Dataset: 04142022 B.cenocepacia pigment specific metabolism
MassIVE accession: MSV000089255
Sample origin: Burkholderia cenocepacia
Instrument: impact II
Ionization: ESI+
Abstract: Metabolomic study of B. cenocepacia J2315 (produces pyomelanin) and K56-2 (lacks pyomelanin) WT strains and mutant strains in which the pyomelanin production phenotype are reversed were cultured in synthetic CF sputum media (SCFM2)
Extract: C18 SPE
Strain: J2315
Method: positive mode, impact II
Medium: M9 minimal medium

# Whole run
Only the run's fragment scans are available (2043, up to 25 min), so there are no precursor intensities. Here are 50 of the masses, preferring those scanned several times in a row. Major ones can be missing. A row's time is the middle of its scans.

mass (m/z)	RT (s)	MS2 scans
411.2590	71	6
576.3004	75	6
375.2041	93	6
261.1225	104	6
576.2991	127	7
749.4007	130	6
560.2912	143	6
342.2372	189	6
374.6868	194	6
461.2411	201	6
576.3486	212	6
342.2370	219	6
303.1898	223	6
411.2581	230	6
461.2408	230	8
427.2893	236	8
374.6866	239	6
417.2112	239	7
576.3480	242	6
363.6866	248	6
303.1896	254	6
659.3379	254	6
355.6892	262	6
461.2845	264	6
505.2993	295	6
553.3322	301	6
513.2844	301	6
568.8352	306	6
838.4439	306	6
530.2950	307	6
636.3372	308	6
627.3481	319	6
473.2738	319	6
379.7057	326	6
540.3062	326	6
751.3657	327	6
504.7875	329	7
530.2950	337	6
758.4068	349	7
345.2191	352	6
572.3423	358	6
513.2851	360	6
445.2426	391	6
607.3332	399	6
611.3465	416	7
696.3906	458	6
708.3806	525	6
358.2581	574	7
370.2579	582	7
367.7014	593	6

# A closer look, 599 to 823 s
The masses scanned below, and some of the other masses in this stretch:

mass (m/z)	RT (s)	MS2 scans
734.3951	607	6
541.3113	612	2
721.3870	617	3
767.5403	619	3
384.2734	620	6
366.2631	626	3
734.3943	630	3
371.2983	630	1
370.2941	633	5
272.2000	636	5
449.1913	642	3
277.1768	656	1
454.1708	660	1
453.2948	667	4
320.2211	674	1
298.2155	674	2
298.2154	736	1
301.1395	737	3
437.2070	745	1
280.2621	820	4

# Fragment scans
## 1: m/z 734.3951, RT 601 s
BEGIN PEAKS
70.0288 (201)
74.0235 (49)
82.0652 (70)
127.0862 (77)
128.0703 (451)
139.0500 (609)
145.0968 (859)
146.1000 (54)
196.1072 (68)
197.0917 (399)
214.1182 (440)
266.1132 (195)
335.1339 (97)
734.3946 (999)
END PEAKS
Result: Low-mass fragments fit 145.0968 C6H13N2O2+, 139.0500 C6H7N2O2+, 82.0652 C5H8N+, 74.0235 C2H4NO2+, 70.0288 C3H4NO+. No confident formula. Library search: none.

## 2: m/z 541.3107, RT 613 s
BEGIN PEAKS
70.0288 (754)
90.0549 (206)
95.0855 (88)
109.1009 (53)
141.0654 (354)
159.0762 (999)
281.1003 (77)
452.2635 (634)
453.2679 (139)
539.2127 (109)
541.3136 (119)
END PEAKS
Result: Fragments: 452.2635 C24H38NO7+, 159.0762 C6H11N2O3+, 141.0654 C6H9N2O2+, 70.0288 C3H4NO+. Ion formula probably C27H45N2O9+. Estimated probability 0.68.

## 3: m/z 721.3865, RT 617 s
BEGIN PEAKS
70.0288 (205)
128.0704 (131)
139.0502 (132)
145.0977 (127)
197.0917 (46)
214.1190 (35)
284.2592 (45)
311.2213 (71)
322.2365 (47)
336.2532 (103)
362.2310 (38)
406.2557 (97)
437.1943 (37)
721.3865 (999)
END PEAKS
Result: Low-mass fragments fit 70.0288 C3H4NO+. No confident formula. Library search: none.

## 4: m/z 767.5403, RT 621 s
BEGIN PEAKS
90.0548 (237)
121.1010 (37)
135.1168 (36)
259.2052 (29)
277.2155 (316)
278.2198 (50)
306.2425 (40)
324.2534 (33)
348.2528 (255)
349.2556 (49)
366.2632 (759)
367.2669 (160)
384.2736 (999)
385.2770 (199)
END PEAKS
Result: Assigned ions: 384.2736 C21H38NO5+, 366.2632 C21H36NO4+. Ion formula probably C42H75N2O10+. Estimated probability 0.71.

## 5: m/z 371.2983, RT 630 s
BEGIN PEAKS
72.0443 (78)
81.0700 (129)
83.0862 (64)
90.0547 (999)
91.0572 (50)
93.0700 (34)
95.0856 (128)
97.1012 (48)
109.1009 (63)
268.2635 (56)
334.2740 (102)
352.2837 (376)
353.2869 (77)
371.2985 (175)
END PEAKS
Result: Ion formula probably C21H40NO4+. The selected precursor is its M+1 isotope peak. Estimated probability 0.66.

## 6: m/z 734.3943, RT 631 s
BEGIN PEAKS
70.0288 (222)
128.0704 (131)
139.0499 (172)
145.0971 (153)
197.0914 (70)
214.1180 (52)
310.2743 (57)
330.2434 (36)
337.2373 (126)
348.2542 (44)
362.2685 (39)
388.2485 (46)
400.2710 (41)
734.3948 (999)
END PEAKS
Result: Low-mass fragments fit 139.0499 C6H7N2O2+, 70.0288 C3H4NO+. Tentative formulas, best first: C36H56N5O11+ 0.12. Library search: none.

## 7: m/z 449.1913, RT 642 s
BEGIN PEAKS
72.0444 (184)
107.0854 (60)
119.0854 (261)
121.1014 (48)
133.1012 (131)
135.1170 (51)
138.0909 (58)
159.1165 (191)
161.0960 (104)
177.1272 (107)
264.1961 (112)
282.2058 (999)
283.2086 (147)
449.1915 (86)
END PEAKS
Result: Low-mass fragments fit 159.1165 C12H15+, 133.1012 C10H13+, 119.0854 C9H11+, 107.0854 C8H11+, 72.0444 C3H6NO+. Tentative formulas, best first: C22H29N2O8+ 0.13. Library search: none.

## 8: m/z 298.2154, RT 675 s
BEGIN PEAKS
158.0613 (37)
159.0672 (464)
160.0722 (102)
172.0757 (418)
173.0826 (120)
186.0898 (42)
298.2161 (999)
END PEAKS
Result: Tentatively CCCCCCCCC=CCc1cc(=O)c2ccccc2[nH]1 or a related isomer (C20H27NO, [M+H]+). Estimated probability 0.53.

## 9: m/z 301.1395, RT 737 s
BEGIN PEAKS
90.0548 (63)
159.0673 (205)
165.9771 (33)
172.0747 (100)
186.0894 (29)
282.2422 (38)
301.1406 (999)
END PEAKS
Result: Ion formula probably C16H22NaO4+. This ion alone may not settle the call.

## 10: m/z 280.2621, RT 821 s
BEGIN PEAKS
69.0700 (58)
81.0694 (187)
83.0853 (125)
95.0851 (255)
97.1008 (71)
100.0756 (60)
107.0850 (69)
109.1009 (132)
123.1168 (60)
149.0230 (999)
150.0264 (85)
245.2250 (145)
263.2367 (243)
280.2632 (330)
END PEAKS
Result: Mass differences fit NH3 to 263.2367, H2O + NH3 to 245.2250. Ion formula C18H34NO+; adduct and structure open. Estimated probability 0.96.

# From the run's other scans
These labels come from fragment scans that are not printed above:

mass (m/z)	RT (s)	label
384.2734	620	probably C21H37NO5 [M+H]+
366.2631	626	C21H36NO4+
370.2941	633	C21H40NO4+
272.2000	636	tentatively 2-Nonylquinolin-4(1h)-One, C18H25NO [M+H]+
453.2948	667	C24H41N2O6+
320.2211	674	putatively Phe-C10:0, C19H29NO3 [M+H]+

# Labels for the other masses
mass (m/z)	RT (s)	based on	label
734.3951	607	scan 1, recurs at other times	unknown (perhaps background, or a peak's tail)
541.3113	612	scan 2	tentatively C27H45N2O9+
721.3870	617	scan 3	unknown
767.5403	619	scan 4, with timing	probably [2M+H]+ of the molecule that gives 384.2734 (C21H37NO5)
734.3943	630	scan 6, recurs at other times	unknown (perhaps background, or a peak's tail)
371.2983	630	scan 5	perhaps an isotope peak of C21H40NO4+
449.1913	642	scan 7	unknown
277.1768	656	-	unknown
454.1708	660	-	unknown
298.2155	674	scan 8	tentatively CCCCCCCCC=CCc1cc(=O)c2ccccc2[nH]1 or an isomer, C20H27NO [M+H]+
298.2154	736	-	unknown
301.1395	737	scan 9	tentatively C16H22NaO4+
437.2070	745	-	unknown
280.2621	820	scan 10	C18H34NO+

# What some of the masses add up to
- At 620 s, 2 masses probably come from one molecule, C21H37NO5: 384.2734 [M+H]+ and 767.5403 [2M+H]+.